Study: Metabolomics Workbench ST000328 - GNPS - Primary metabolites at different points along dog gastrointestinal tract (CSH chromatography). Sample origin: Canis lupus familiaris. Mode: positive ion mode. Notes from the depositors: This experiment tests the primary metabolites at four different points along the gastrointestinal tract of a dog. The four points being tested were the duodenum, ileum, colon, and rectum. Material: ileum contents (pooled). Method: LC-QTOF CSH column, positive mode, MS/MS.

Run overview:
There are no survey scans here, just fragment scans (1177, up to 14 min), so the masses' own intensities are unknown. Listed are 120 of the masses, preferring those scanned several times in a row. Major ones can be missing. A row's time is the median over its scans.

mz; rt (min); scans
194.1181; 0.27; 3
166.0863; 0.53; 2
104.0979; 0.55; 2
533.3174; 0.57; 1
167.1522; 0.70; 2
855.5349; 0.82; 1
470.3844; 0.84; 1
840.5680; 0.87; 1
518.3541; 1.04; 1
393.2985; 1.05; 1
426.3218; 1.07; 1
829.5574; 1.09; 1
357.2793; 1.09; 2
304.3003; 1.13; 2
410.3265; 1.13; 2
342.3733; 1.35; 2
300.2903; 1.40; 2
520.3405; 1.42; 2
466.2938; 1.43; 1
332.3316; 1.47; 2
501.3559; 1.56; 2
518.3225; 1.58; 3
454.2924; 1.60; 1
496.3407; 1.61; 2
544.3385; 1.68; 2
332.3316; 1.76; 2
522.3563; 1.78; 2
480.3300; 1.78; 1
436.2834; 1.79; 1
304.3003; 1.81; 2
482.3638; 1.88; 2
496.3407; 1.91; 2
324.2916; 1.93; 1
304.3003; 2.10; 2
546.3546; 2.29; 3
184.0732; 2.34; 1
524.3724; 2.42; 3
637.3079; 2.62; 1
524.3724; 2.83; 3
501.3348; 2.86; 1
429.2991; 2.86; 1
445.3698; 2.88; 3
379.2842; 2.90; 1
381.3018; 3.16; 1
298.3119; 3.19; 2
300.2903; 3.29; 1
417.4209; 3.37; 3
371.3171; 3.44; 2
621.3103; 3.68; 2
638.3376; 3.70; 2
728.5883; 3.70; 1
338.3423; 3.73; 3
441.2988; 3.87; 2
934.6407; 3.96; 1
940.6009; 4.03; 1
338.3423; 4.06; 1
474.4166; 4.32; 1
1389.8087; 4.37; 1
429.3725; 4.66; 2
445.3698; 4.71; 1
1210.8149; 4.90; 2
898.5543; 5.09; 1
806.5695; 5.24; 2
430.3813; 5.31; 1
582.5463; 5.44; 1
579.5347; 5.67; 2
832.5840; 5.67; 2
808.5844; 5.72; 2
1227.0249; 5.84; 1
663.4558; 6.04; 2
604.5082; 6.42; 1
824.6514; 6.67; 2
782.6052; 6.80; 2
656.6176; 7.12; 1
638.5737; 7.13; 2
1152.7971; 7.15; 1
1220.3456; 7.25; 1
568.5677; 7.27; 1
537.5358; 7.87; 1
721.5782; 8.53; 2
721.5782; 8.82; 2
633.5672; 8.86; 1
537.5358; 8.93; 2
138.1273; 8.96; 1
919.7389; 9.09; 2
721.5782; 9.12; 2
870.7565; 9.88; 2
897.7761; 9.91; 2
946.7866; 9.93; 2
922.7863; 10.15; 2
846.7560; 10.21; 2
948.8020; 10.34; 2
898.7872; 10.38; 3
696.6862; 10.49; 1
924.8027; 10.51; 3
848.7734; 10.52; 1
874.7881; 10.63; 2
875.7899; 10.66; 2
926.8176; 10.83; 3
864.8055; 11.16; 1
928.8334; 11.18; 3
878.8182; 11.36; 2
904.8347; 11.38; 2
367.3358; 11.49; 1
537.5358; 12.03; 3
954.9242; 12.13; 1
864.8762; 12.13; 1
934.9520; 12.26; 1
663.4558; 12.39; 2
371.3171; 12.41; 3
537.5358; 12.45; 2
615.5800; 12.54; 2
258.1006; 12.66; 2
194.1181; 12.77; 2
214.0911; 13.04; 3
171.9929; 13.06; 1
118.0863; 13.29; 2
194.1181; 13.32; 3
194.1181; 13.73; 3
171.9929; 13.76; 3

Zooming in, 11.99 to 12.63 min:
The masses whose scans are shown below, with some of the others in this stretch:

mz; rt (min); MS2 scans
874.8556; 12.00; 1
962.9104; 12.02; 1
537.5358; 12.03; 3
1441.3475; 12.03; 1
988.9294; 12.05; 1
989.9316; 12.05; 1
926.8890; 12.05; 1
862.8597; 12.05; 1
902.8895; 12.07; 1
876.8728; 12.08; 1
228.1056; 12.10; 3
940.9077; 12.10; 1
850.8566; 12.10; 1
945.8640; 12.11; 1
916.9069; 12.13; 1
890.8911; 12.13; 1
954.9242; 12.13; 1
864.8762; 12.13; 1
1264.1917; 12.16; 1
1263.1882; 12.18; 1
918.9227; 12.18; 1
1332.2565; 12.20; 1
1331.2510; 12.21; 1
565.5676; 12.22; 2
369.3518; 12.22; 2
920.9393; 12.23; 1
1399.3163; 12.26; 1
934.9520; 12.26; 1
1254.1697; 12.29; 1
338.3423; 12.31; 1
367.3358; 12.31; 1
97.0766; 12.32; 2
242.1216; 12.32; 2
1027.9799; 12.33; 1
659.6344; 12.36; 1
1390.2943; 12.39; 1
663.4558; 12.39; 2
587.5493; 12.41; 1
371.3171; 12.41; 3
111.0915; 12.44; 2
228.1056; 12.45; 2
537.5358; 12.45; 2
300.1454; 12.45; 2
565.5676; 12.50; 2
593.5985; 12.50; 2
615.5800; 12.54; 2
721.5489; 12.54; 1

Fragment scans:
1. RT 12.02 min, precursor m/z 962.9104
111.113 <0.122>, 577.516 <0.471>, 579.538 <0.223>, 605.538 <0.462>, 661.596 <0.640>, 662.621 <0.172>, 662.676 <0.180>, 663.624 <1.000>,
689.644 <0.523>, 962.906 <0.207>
Ion formula C61H120NO6+; adduct and structure open. Likely class: Glycerolipids.
Fragment ions: 577.516 C37H69O4+; 605.538 C38H71NO4+•; 661.596 C42H79NO4+•; 662.676 C44H88NO2+; 663.624 C43H83O4+; 689.644 C45H85O4+; 962.906 precursor

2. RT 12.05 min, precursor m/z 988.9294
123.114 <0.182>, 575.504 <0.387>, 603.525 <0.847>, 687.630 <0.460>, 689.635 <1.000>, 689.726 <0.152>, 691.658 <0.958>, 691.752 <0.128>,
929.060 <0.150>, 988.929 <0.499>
Ion formula C63H122NO6+; adduct and structure open. This scan alone may not settle the call.

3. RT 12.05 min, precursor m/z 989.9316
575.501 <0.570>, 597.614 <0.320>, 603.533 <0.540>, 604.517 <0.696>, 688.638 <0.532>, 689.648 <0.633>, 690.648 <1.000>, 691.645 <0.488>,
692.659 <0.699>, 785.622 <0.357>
Ion formula C63H122NO6+; adduct and structure open. What was isolated is the M+1 isotope of that ion.

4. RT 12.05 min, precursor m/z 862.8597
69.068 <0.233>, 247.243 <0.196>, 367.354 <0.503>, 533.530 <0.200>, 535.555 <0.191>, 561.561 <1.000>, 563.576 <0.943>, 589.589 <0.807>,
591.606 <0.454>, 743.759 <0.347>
Best ion formula, uncertain: C56H112NO4+.

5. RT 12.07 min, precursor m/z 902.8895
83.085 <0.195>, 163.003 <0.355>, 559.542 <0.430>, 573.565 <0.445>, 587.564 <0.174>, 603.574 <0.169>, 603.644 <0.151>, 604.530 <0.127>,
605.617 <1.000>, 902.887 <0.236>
Low-mass fragments fit 83.085 C6H11+. No confident formula. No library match.

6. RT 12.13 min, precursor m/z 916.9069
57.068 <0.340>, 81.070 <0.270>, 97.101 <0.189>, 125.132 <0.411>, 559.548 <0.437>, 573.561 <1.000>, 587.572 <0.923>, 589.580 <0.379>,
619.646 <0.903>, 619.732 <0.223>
Low-mass fragments fit 125.132 C9H17+, 97.101 C7H13+, 81.070 C6H9+. No confident formula. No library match.

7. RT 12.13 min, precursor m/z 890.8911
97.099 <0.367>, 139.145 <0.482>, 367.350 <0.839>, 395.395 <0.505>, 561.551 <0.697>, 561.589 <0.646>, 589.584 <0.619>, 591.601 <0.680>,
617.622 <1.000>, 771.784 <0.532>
Best ion formula, uncertain: C58H116NO4+.

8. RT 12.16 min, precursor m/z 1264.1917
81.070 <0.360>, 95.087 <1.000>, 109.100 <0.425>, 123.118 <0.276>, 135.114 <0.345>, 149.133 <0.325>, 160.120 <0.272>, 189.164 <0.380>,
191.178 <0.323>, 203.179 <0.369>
Low-mass fragments fit 109.100 C8H13+, 81.070 C6H9+. No confident formula. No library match.

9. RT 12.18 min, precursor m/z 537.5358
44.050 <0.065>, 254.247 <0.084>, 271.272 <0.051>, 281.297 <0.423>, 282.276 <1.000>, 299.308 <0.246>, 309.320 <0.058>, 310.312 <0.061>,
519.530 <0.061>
Best ion formula, uncertain: C34H69N2O2+. The call may need more than this one scan. Some main peaks are unassigned, so the spectrum may be mixed.

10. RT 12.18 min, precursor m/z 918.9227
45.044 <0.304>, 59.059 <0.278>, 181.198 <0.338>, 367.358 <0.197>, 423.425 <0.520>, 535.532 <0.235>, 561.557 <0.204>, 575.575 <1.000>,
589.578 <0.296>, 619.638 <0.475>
Best ion formula, uncertain: C60H120NO4+.

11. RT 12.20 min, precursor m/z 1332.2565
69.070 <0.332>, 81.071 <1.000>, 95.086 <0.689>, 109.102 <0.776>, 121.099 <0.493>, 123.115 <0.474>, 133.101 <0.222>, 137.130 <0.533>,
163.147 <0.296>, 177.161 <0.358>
Low-mass fragments fit 133.101 C10H13+, 95.086 C7H11+, 69.070 C5H9+. No confident formula. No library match.

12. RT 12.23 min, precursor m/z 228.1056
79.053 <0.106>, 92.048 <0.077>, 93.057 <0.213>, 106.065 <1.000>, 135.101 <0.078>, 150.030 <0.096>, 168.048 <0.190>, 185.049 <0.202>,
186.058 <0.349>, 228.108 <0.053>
C11H18NO2S+; most likely C11H17NO2S as [M+H]+. No structure assigned.
Possible structures for C11H17NO2S [M+H]+ (probability): N-(2-propan-2-ylsulfonylethyl)aniline, CC(C)S(=O)(=O)CCNc1ccccc1: 0.12; other: 0.88
Fragment ions: 79.053 C6H7+; 93.057 C6H7N+•; 106.065 C7H8N+; 185.049 C8H11NO2S+•; 186.058 C8H12NO2S+ (C3H6 lost)

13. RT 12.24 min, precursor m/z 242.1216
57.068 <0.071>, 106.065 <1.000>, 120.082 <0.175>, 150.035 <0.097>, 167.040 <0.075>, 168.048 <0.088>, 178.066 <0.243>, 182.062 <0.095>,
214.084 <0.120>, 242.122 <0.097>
Best ion formula, uncertain: C12H20NO2S+.
Fragment ions: 106.065 C7H8N+; 242.122 precursor

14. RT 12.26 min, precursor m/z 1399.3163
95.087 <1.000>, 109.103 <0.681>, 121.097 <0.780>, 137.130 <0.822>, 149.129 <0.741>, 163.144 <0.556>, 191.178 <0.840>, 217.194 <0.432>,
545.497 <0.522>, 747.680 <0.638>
Low-mass fragments fit 163.144 C7H19N2O2+, 121.097 C4H13N2O2+. No confident formula. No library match.

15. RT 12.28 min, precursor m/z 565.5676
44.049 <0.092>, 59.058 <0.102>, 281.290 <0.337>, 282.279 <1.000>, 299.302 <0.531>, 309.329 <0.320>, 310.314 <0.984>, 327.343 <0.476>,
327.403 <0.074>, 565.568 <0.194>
Best ion formula, uncertain: C36H73N2O2+. The call may need more than this one scan. Some main peaks are unassigned, so the spectrum may be mixed.

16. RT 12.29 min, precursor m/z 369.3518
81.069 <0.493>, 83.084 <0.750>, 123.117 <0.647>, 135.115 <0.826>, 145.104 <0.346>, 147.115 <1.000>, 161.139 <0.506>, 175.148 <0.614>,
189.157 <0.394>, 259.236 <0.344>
Best ion formula, uncertain: C27H45+. Some main peaks are unassigned, so the spectrum may be mixed.

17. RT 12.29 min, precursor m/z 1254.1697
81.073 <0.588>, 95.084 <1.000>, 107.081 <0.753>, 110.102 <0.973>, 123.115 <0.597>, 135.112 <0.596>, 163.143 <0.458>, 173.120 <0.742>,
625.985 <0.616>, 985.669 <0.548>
Low-mass fragments fit 163.143 C7H19N2O2+, 135.112 C5H15N2O2+, 107.081 C3H11N2O2+. No confident formula. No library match.

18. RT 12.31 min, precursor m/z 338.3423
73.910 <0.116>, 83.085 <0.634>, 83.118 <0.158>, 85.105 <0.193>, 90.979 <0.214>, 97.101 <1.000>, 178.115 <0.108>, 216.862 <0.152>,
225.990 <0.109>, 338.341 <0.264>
Ion formula C22H44NO+; adduct and structure open.
Fragment ions: 83.085 C6H11+; 97.101 C7H13+; 338.341 precursor

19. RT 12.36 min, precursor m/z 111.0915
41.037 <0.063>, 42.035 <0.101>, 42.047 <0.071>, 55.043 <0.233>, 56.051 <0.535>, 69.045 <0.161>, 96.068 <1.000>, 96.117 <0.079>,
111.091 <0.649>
Ion formula C6H11N2+; adduct and structure open. This scan alone may not settle the call.
Fragment ions: 41.037 C3H5+ (C3H6N2 lost); 42.035 C2H4N+ (C4H7N lost); 69.045 C3H5N2+ (C3H6 lost); 111.091 precursor

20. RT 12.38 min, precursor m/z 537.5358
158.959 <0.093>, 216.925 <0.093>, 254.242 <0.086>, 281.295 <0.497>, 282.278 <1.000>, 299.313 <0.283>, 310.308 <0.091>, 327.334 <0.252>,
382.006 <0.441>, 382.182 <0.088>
C34H69N2O2+; most likely C34H68N2O2 as [M+H]+. No structure assigned.
Possible structures for C34H68N2O2 [M+H]+ (probability): N-[2-(hexadecanoylamino)ethyl]hexadecanamide, CCCCCCCCCCCCCCCC(=O)NCCNC(=O)CCCCCCCCCCCCCCC: 0.32; CCCCCCCCCCCCCC(=O)N(CC)CCN(CC)C(=O)CCCCCCCCCCCCC: 0.14; 2-hexyl-N-[2-(2-hexyldecanoylamino)ethyl]decanamide, CCCCCCCCC(CCCCCC)C(=O)NCCNC(=O)C(CCCCCC)CCCCCCCC: 0.08; other: 0.46
Fragment ions: 281.295 C18H37N2+; 282.278 C18H36NO+

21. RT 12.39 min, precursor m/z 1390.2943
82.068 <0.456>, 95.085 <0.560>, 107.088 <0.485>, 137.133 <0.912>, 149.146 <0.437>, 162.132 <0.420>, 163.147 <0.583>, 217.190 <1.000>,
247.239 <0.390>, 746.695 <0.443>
Low-mass fragments fit 95.085 C7H11+. No confident formula. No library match.

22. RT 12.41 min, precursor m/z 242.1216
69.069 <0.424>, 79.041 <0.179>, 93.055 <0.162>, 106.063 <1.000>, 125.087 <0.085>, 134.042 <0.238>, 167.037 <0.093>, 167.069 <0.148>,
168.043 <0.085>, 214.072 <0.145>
Best ion formula, uncertain: C12H20NO2S+. This scan alone may not settle the call. Some main peaks are unassigned, so the spectrum may be mixed.

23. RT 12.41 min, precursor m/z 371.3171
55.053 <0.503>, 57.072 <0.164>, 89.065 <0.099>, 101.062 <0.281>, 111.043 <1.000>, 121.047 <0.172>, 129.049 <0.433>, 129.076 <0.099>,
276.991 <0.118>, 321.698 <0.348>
Ion formula C22H43O4+; adduct and structure open. Some main peaks are unassigned, so the spectrum may be mixed.

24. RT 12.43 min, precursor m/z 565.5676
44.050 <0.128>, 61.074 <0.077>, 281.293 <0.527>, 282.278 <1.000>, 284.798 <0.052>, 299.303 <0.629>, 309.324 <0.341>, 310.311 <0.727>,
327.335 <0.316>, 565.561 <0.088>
Likely N-[2-(hexadecanoylamino)ethyl]octadecanamide, CCCCCCCCCCCCCCCCCC(=O)NCCNC(=O)CCCCCCCCCCCCCCC or a close isomer (C36H72N2O2, [M+H]+).
Fragment ions: 282.278 C18H36NO+; 309.324 C20H41N2+; 310.311 C20H40NO+; 327.335 C20H43N2O+; 565.561 precursor

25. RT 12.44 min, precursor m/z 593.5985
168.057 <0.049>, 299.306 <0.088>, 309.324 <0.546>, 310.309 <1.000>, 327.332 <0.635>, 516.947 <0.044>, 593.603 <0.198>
Ion formula C38H77N2O2+; adduct and structure open. This scan alone may not settle the call.

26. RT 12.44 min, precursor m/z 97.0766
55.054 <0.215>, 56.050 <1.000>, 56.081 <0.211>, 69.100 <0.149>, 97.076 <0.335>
Best ion formula, uncertain: C5H9N2+.
Fragment ions: 55.054 C4H7+ (CH2N2 lost); 56.050 C3H6N+ (C2H3N lost); 97.076 precursor

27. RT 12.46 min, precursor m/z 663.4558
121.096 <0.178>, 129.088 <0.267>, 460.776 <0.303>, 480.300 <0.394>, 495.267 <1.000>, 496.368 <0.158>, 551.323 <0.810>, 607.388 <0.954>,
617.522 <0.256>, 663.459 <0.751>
Precursor loses C4H8 to 607.388. Low-mass fragments fit 121.096 C4H13N2O2+. No confident formula. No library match.

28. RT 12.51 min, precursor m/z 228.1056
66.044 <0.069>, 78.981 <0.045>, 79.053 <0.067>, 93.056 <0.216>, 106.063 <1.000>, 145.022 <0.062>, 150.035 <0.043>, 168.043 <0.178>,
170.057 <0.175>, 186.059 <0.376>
Best ion formula, uncertain: C11H18NO2S+. The call may need more than this one scan. Some main peaks are unassigned, so the spectrum may be mixed.

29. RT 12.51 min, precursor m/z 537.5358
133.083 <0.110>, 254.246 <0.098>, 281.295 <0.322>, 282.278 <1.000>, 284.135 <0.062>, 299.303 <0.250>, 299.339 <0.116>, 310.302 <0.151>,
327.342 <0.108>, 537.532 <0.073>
Best ion formula, uncertain: C34H69N2O2+. This scan alone may not settle the call.
Possible structures for C34H68N2O2 [M+H]+ (probability): N-[2-(hexadecanoylamino)ethyl]hexadecanamide, CCCCCCCCCCCCCCCC(=O)NCCNC(=O)CCCCCCCCCCCCCCC: 0.24; other: 0.76
Fragment ions: 254.246 C16H32NO+; 281.295 C18H37N2+; 282.278 C18H36NO+; 299.303 C18H39N2O+; 537.532 precursor

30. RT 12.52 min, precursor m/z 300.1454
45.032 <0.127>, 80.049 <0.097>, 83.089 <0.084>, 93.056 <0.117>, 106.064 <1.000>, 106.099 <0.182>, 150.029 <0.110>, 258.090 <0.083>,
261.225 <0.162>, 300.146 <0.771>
Low-mass fragments fit 150.029 C6H4N3O2+, 106.064 C7H8N+, 80.049 C5H6N+. Ranked ion formulas (unconfirmed): C14H22NO6+ 0.08. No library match.

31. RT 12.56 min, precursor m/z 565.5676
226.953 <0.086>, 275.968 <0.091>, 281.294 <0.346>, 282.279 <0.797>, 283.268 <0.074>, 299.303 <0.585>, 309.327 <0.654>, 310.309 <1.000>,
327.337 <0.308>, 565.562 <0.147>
Likely N-[2-(hexadecanoylamino)ethyl]octadecanamide, CCCCCCCCCCCCCCCCCC(=O)NCCNC(=O)CCCCCCCCCCCCCCC or a close isomer (C36H72N2O2, [M+H]+).
Fragment ions: 281.294 C18H37N2+; 282.279 C18H36NO+; 299.303 C18H39N2O+; 310.309 C20H40NO+; 327.337 C20H43N2O+; 565.562 precursor

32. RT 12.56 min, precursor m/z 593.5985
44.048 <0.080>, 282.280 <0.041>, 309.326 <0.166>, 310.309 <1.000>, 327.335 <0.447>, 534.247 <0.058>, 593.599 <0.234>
Tentatively CCCCCCCCCCCCCCCCCC(=O)NCCNC(=O)CCCCCCCCCCCCCCCCC or a related isomer (C38H76N2O2, [M+H]+). Likely class: Fatty Acyls. This scan alone may not settle the call.
Fragment ions: 309.326 C20H41N2+; 310.309 C20H40NO+; 327.335 C20H43N2O+; 593.599 precursor

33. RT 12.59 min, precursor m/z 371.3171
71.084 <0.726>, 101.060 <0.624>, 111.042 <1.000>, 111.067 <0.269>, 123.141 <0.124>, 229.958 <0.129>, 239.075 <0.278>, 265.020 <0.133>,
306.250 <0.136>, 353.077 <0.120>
Ion formula C22H43O4+; adduct and structure open. Some main peaks are unassigned, so the spectrum may be mixed.

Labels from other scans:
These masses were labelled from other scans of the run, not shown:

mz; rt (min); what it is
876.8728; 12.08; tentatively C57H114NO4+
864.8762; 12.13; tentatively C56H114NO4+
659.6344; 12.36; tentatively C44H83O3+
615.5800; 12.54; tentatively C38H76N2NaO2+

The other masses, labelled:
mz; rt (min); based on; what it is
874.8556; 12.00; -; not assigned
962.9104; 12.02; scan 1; C61H120NO6+
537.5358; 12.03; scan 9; tentatively C34H69N2O2+ (the spectrum may be mixed)
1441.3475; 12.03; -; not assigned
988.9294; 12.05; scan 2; probably C63H122NO6+
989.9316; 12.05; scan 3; perhaps an isotope peak of C63H122NO6+
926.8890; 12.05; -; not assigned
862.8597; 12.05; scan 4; tentatively C56H112NO4+
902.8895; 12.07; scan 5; not assigned
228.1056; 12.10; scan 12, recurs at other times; probably C11H17NO2S [M+H]+ (perhaps background, or a peak's tail)
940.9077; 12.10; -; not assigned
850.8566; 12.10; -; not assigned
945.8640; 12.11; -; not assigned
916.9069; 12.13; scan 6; not assigned
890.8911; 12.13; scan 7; tentatively C58H116NO4+
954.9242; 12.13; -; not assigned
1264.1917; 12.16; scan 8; not assigned
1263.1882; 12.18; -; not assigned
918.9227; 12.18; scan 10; tentatively C60H120NO4+
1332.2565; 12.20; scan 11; not assigned
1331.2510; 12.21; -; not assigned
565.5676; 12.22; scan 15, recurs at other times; tentatively C36H73N2O2+ (the spectrum may be mixed) (perhaps background, or a peak's tail)
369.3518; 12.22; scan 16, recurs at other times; tentatively C27H45+ (the spectrum may be mixed) (perhaps background, or a peak's tail)
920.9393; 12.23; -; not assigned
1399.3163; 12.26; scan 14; not assigned
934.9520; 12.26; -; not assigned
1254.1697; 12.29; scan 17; not assigned
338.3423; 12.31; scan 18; C22H44NO+
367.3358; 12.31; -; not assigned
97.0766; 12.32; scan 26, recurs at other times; tentatively C5H9N2+ (perhaps background, or a peak's tail)
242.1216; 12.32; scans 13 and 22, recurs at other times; tentatively C12H20NO2S+ (perhaps background, or a peak's tail)
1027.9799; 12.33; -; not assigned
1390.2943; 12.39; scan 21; not assigned
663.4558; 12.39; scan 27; not assigned
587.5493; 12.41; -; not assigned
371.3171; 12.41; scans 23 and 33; probably C22H43O4+ (the spectrum may be mixed)
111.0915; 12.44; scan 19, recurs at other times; probably C6H11N2+ (perhaps background, or a peak's tail)
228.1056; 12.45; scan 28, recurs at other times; tentatively C11H18NO2S+ (the spectrum may be mixed) (perhaps background, or a peak's tail)
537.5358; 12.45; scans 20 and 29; probably C34H68N2O2 [M+H]+
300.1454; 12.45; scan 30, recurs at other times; not assigned (perhaps background, or a peak's tail)
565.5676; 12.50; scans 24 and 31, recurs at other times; likely N-[2-(hexadecanoylamino)ethyl]octadecanamide or an isomer, C36H72N2O2 [M+H]+, usually a lab contaminant (perhaps background, or a peak's tail)
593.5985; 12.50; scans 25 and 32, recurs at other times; tentatively CCCCCCCCCCCCCCCCCC(=O)NCCNC(=O)CCCCCCCCCCCCCCCCC or an isomer, C38H76N2O2 [M+H]+, usually a lab contaminant (perhaps background, or a peak's tail)
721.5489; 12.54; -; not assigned